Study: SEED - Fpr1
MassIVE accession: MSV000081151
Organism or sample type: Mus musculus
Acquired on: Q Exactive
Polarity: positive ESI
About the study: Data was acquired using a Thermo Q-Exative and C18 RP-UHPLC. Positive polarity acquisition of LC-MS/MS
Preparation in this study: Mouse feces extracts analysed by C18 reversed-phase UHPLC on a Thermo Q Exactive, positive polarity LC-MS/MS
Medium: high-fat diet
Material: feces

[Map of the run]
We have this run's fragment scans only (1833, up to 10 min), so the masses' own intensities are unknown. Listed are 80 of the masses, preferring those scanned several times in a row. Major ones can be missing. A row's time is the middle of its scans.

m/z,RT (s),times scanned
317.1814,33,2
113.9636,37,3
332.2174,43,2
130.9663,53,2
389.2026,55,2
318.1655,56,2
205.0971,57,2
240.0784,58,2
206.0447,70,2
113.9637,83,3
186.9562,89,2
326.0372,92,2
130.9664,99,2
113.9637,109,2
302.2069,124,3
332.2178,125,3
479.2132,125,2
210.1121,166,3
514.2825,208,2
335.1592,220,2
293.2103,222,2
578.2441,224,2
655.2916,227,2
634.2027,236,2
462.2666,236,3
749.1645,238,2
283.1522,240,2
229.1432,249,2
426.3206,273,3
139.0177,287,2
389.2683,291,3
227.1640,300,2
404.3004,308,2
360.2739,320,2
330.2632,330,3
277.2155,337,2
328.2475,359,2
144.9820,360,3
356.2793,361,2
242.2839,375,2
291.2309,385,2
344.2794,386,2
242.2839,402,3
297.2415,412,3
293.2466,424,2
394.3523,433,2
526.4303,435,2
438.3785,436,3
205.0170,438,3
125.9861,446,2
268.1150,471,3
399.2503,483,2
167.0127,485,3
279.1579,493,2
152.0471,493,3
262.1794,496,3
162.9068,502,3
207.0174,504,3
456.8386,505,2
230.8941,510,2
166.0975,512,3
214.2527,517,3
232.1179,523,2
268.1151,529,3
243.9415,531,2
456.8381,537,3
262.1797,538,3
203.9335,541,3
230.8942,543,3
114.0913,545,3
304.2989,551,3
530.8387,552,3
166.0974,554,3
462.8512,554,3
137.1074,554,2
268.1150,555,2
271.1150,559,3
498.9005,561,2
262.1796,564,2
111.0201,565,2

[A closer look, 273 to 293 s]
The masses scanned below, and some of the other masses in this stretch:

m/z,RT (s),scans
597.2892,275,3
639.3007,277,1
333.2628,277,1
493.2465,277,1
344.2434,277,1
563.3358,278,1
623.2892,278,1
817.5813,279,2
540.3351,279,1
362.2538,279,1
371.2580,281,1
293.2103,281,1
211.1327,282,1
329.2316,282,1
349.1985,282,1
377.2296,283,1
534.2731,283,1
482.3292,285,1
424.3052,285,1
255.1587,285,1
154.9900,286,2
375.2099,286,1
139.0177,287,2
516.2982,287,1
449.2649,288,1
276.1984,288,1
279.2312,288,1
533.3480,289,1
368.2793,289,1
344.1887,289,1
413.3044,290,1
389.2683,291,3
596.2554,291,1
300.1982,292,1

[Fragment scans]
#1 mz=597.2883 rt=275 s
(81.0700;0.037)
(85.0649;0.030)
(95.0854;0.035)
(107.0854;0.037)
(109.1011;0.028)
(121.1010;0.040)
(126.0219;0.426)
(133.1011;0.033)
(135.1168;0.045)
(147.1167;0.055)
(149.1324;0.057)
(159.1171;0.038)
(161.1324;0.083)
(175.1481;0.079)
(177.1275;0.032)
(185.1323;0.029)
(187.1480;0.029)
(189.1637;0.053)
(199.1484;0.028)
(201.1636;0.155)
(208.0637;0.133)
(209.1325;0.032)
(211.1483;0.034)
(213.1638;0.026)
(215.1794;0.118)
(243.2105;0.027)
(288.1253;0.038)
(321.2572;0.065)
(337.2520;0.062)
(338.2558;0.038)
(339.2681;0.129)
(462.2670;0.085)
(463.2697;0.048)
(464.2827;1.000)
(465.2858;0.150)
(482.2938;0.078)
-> Composition C26H49N2O9S2+; not identified further.

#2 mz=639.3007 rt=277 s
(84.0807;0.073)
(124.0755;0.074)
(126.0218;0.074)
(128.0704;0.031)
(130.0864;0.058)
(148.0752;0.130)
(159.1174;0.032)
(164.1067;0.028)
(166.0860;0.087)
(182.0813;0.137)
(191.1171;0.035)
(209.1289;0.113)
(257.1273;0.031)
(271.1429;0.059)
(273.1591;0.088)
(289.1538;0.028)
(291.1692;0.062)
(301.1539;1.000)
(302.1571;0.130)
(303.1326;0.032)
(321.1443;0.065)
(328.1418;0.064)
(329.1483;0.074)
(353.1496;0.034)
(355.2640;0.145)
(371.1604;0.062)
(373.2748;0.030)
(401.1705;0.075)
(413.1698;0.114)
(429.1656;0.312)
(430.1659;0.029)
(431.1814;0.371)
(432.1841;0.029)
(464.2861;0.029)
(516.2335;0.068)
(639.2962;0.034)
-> Small ions: 130.0864 C6H12NO2+, 124.0755 C7H10NO+, 84.0807 C5H10N+.

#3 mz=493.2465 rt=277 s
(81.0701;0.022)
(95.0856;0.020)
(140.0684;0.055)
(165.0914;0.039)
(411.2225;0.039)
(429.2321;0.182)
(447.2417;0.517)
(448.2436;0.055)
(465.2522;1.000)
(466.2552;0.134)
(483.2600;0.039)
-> Losses from the precursor: CO to 465.2522, CH2O2 to 447.2417, CH2O2 + H2O to 429.2321. Ranked ion formulas (unconfirmed): C24H37N4O5S+, score 0.16.

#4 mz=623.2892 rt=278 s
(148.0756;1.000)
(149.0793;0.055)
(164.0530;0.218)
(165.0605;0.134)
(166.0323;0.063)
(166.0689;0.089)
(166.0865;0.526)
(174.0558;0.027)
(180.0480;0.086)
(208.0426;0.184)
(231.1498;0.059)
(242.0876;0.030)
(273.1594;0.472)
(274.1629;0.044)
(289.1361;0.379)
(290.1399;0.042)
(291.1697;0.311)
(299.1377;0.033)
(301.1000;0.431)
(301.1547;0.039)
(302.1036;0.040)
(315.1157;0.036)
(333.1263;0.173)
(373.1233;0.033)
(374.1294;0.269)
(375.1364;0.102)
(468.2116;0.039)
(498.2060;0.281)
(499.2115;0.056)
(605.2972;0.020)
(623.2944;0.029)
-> Tentative composition C33H43N4O6S+. (p = 0.66).
Peak assignments:
- 148.0756 C9H10NO+
- 164.0530 C9H10NS+
- 165.0605 C9H11NS+•
- 166.0323 C8H8NOS+
- 166.0689 C9H12NS+
- 166.0865 C9H12NO2+
- 180.0480 C9H10NOS+
- 208.0426 C10H10NO2S+
- 231.1498 C14H19N2O+
- 273.1594 C16H21N2O2+
- 289.1361 C16H21N2OS+
- 291.1697 C16H23N2O3+
- 374.1294 C19H22N2O4S+•
- 375.1364 C19H23N2O4S+
- 498.2060 C26H32N3O5S+ (loss of C7H11NO)
- 623.2944 C33H43N4O6S+ (precursor)

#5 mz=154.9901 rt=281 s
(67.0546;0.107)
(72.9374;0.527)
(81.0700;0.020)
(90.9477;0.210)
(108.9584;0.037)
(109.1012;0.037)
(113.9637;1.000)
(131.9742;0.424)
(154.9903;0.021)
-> Reads as inorganic or metal-containing ion. (p = 0.80)

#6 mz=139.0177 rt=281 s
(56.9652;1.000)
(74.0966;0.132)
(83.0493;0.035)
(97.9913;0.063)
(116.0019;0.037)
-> Reads as inorganic or metal-containing ion. (p = 0.80)

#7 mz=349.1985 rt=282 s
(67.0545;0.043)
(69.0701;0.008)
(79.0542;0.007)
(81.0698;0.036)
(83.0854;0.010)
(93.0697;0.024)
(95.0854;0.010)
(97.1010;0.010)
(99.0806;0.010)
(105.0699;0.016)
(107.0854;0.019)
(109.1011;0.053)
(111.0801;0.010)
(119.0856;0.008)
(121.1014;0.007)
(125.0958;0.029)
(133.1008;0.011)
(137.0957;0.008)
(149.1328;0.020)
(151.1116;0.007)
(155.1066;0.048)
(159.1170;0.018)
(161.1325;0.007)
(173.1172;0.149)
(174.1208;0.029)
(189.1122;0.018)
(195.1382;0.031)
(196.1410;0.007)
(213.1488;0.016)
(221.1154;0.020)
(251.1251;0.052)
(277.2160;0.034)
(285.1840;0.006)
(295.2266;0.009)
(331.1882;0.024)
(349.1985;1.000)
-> Tentative composition C18H30NaO5+. This spectrum alone may not be enough to confirm it. (p = 0.51).
Peak assignments:
- 67.0545 C5H7+
- 69.0701 C5H9+
- 79.0542 C6H7+
- 81.0698 C6H9+
- 83.0854 C6H11+
- 93.0697 C7H9+
- 95.0854 C7H11+
- 97.1010 C7H13+
- 99.0806 C6H11O+
- 105.0699 C8H9+
- 107.0854 C8H11+
- 109.1011 C8H13+
- 111.0801 C7H11O+
- 119.0856 C9H11+
- 121.1014 C9H13+
- 125.0958 C8H13O+
- 133.1008 C10H13+
- 137.0957 C9H13O+
- 149.1328 C11H17+
- 151.1116 C10H15O+ (loss of C8H15NaO4)
- 155.1066 C9H15O2+ (loss of C9H15NaO3)
- 159.1170 C12H15+
- 161.1325 C12H17+ (loss of C6H13NaO5)
- 173.1172 C9H17O3+ (loss of C9H13NaO2)
- 189.1122 C9H17O4+ (loss of C9H13NaO)
- 195.1382 C12H19O2+ (loss of C6H11NaO3)
- 213.1488 C12H21O3+ (loss of C6H9NaO2)
- 221.1154 C11H18NaO3+ (loss of C7H12O2)
- 251.1251 C12H20NaO4+ (loss of C6H10O)
- 331.1882 C18H28NaO4+ (loss of H2O)
- 349.1985 C18H30NaO5+ (precursor)

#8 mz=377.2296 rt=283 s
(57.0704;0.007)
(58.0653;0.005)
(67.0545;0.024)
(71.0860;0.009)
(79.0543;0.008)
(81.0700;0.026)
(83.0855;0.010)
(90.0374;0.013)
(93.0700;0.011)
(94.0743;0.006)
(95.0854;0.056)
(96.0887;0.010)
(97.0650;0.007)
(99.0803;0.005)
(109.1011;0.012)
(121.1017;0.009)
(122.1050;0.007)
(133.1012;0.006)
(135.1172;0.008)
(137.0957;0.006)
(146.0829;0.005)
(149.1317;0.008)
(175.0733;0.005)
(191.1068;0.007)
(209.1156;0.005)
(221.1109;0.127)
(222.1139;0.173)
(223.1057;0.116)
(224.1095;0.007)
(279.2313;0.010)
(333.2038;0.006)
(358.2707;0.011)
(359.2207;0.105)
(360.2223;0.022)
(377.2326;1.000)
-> Small ions: 121.1017 C9H13+, 109.1011 C8H13+, 95.0854 C7H11+, 93.0700 C7H9+, 83.0855 C6H11+, 81.0700 C6H9+, 71.0860 C5H11+, 67.0545 C5H7+.

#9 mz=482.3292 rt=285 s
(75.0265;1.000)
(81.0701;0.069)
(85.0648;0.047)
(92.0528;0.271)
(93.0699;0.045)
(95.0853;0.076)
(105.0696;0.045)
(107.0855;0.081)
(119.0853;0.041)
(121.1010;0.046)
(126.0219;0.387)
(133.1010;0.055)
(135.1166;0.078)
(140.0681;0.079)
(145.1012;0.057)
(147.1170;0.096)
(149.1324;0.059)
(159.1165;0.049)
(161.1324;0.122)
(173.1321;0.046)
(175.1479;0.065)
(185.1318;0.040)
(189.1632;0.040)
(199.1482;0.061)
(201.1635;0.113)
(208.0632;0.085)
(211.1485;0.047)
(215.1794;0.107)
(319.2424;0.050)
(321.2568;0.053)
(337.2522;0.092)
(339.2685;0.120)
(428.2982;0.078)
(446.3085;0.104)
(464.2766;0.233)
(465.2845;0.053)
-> Tentatively CSCCNC(=O)CCC(C)C1CCC2C3C(O)C(O)C4CC(O)CCC4(C)C3CCC12C (C27H47NO4S, [M+H]+). (p = 0.51). Class: Steroids and steroid derivatives.
Peak assignments:
- 75.0265 C3H7S+
- 81.0701 C6H9+
- 85.0648 C5H9O+
- 92.0528 C3H10NS+
- 93.0699 C7H9+
- 95.0853 C7H11+
- 105.0696 C8H9+
- 107.0855 C8H11+
- 119.0853 C9H11+
- 121.1010 C9H13+
- 126.0219 C2H8NO3S+
- 133.1010 C10H13+
- 135.1166 C10H15+
- 145.1012 C11H13+
- 147.1170 C11H15+
- 149.1324 C11H17+
- 159.1165 C12H15+
- 161.1324 C12H17+
- 173.1321 C13H17+
- 175.1479 C13H19+
- 185.1318 C14H17+
- 189.1632 C14H21+
- 199.1482 C15H19+
- 201.1635 C15H21+
- 208.0632 C7H14NO4S+
- 211.1485 C16H19+
- 215.1794 C16H23+
- 319.2424 C24H31+
- 321.2568 C24H33+
- 337.2522 C24H33O+
- 339.2685 C24H35O+
- 428.2982 C27H42NOS+ (loss of 3 H2O)
- 446.3085 C27H44NO2S+ (loss of 2 H2O)
Chance of each structure for C27H47NO4S [M+H]+:
- CSCCNC(=O)CCC(C)C1CCC2C3C(O)C(O)C4CC(O)CCC4(C)C3CCC12C (0.51)
- CSCCNC(=O)CCC(C)C1CCC2C3C(O)CC4CC(O)CCC4(C)C3CC(O)C12C (0.17)
- other (0.32)

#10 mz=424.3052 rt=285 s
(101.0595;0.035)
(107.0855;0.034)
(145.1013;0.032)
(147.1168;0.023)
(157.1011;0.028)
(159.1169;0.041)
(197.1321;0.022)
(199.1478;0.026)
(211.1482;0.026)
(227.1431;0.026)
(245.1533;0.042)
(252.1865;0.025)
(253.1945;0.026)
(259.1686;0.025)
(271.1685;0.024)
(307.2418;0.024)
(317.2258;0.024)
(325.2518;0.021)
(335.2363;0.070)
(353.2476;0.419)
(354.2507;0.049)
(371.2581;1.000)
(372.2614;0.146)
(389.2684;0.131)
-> Likely 3-alpha-7-beta-12-keto, CC(CCC(=O)O)C1CCC2C3C(O)CC4CC(O)CCC4(C)C3CC(=O)C12C or a close isomer (C24H38O5, [M+NH4]+). (p = 0.83). Class: Steroids and steroid derivatives.
Peak assignments:
- 159.1169 C12H15+
- 335.2363 C24H31O+
- 353.2476 C24H33O2+
- 371.2581 C24H35O3+ (loss of 2 H2O + NH3)
- 389.2684 C24H37O4+ (loss of H2O + NH3)
Chance of each structure for C24H38O5 [M+NH4]+:
- 3-alpha-7-beta-12-keto, CC(CCC(=O)O)C1CCC2C3C(O)CC4CC(O)CCC4(C)C3CC(=O)C12C (0.29)
- CC(CCC(=O)O)C1CCC2C3C(=O)C(O)C4CC(O)CCC4(C)C3CCC12C (0.05)
- 3alpha,12beta-Dihydroxy-11-oxo-5beta-cholan-24-oic Acid, CC(CCC(=O)O)C1CCC2C3CCC4CC(O)CCC4(C)C3C(=O)C(O)C12C (0.04)
- CC(CCC(=O)O)C1CCC2C3OC(=O)CC4CC(O)CCC4(C)C3CCC12C (0.03)
- CC(CCC(=O)O)C1CC(=O)C2C3CCC4CC(O)CCC4(C)C3CC(O)C12C (0.03)
- other (0.56)

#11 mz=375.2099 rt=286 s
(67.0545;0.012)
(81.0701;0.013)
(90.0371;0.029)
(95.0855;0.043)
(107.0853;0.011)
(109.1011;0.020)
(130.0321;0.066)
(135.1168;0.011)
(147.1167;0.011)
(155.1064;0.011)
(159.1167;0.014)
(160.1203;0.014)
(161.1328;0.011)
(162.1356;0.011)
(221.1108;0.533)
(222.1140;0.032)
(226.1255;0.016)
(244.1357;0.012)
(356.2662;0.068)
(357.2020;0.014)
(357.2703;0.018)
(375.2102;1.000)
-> Ranked ion formulas (unconfirmed): C21H31N2O2S+, score 0.69. If right, neutral C21H30N2O2S, [M+H]+. If C21H31N2O2S+: assigned product ions: 221.1108 C12H17N2S+, 130.0321 C5H8NOS+, 95.0855 C7H11+, 90.0371 C3H8NS+.

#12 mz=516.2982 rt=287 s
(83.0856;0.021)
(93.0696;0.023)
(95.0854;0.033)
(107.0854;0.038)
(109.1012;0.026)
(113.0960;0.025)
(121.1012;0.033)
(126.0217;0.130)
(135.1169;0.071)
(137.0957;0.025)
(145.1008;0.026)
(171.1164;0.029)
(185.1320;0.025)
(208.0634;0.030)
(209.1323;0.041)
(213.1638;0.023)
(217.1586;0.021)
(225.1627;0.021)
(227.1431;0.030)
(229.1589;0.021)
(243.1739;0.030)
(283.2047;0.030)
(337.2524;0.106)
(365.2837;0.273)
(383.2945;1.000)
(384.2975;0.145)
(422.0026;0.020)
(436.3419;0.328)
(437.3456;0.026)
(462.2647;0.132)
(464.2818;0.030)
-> Tentative composition C26H46NO7S+.

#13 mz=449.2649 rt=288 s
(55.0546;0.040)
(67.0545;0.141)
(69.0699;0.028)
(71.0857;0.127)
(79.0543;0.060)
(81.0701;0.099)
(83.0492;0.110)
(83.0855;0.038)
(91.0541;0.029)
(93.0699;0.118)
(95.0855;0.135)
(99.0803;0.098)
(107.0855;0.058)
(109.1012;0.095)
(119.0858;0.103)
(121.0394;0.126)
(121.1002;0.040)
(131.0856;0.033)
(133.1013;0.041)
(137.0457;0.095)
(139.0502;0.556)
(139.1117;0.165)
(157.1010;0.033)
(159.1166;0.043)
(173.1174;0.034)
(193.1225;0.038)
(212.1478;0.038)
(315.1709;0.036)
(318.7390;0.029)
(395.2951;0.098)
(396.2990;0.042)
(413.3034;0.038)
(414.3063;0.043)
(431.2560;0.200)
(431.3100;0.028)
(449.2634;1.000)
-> Small ions: 173.1174 C9H17O3+, 159.1166 C12H15+, 157.1010 C12H13+, 139.1117 C9H15O+, 139.0502 C6H7N2O2+, 137.0457 C5H5N4O+, 133.1013 C10H13+, 131.0856 C10H11+, 119.0858 C9H11+, 109.1012 C8H13+, 107.0855 C8H11+, 99.0803 C6H11O+, 95.0855 C7H11+, 93.0699 C7H9+, 91.0541 C7H7+, 83.0855 C6H11+, 83.0492 C5H7O+, 81.0701 C6H9+, 79.0543 C6H7+, 71.0857 C5H11+, 69.0699 C5H9+, 67.0545 C5H7+, 55.0546 C4H7+. Ranked ion formulas (unconfirmed): C25H33N6O2+, score 0.47.

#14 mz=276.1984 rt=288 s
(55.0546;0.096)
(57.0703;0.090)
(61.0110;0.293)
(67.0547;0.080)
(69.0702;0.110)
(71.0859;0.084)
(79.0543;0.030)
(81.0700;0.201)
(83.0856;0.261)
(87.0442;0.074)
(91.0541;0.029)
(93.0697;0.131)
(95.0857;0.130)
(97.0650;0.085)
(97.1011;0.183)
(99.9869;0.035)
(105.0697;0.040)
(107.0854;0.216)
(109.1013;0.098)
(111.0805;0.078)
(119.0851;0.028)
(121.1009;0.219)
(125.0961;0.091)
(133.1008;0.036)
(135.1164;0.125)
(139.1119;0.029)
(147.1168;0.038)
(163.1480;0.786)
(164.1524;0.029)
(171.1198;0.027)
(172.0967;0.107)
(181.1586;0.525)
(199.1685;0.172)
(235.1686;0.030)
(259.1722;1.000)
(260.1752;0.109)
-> Losses from the precursor: NH3 to 259.1722. Ranked ion formulas (unconfirmed): C14H30NO2S+, score 0.78. If right, neutral C14H29NO2S, [M+H]+. If C14H30NO2S+: fragments: 259.1722 C14H27O2S+, 199.1685 C12H23O2+, 181.1586 C12H21O+, 163.1480 C12H19+, 135.1164 C10H15+, 125.0961 C8H13O+, 121.1009 C9H13+, 111.0805 C7H11O+, 109.1013 C8H13+, 107.0854 C8H11+, 97.1011 C7H13+, 97.0650 C6H9O+, 95.0857 C7H11+, 93.0697 C7H9+, 87.0442 C4H7O2+, 83.0856 C6H11+, 81.0700 C6H9+, 71.0859 C5H11+, 69.0702 C5H9+, 67.0547 C5H7+, 61.0110 C2H5S+, 57.0703 C4H9+, 55.0546 C4H7+.

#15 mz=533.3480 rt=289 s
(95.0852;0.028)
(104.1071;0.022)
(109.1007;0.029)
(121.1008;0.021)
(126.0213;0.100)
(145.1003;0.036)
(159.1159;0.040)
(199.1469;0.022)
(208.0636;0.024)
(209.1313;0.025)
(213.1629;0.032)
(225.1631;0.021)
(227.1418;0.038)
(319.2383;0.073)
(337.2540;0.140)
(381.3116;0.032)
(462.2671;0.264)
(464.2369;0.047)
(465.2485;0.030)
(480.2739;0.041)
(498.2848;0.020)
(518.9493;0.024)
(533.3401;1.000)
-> Small ions: 121.1008 C9H13+, 109.1007 C8H13+, 104.1071 C5H14NO+, 95.0852 C7H11+.

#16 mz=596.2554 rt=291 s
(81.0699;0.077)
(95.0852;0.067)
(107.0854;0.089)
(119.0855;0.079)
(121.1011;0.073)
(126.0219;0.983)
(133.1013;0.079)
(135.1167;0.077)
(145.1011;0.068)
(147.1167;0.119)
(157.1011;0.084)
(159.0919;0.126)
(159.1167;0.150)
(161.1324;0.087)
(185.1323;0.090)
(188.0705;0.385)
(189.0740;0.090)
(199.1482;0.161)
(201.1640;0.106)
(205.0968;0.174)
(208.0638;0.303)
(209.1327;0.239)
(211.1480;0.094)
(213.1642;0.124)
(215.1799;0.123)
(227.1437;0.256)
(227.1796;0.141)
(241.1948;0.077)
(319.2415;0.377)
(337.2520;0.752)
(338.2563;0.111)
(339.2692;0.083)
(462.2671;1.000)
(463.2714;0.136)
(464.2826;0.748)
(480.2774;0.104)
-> Composition C26H46NO10S2+; not identified further. (p = 0.98). Class: Steroids and steroid derivatives.
Peak assignments:
- 81.0699 C6H9+
- 95.0852 C7H11+
- 107.0854 C8H11+
- 119.0855 C9H11+
- 121.1011 C9H13+
- 126.0219 C2H8NO3S+
- 133.1013 C10H13+
- 135.1167 C10H15+
- 145.1011 C11H13+
- 147.1167 C11H15+
- 157.1011 C12H13+
- 159.1167 C12H15+
- 161.1324 C12H17+
- 185.1323 C14H17+
- 188.0705 C11H10NO2+
- 199.1482 C15H19+
- 201.1640 C15H21+
- 208.0638 C7H14NO4S+
- 209.1327 C16H17+
- 211.1480 C16H19+
- 213.1642 C16H21+
- 215.1799 C16H23+
- 227.1437 C16H19O+
- 227.1796 C17H23+
- 241.1948 C18H25+
- 319.2415 C24H31+
- 337.2520 C24H33O+
- 339.2692 C24H35O+

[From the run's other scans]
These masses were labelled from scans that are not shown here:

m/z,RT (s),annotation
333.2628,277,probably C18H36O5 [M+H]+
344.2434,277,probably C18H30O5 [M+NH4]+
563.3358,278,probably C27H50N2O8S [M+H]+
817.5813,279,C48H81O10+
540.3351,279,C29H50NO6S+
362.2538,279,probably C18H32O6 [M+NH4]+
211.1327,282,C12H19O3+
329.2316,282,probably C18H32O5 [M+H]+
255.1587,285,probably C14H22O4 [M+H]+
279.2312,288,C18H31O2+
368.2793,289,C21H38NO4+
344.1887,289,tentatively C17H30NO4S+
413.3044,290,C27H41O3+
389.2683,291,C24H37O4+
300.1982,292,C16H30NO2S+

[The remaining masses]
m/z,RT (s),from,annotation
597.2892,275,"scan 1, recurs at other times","probably C26H49N2O9S2+ (perhaps background, or a peak's tail)"
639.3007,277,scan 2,unknown
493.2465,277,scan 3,unknown
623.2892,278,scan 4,tentatively C33H43N4O6S+
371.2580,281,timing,probably [M+H-2H2O]+ of the molecule that gives 424.3052 (likely 3-alpha-7-beta-12-keto or an isomer)
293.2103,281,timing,probably [M+H-2H2O]+ of the molecule that gives 329.2316 (C18H32O5)
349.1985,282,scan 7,tentatively C18H30NaO5+
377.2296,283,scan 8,unknown
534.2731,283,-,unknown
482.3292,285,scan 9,"tentatively CSCCNC(=O)CCC(C)C1CCC2C3C(O)C(O)C4CC(O)CCC4(C)C3CCC12C, C27H47NO4S [M+H]+"
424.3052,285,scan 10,"likely 3-alpha-7-beta-12-keto or an isomer, C24H38O5 [M+NH4]+"
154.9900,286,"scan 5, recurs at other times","probably an inorganic or metal-containing ion (perhaps background, or a peak's tail)"
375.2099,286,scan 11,unknown
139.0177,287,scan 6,probably an inorganic or metal-containing ion
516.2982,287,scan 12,tentatively C26H46NO7S+
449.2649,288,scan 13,unknown
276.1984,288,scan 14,unknown
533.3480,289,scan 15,unknown
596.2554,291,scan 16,C26H46NO10S2+

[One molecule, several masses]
- At 282 s, 2 masses probably come from one molecule, C18H32O5: 329.2316 [M+H]+ and 293.2103 [M+H-2H2O]+.
- At 285 s, 2 masses probably come from one molecule, likely 3-alpha-7-beta-12-keto or an isomer (C24H38O5): 424.3052 [M+NH4]+ and 371.2580 [M+H-2H2O]+.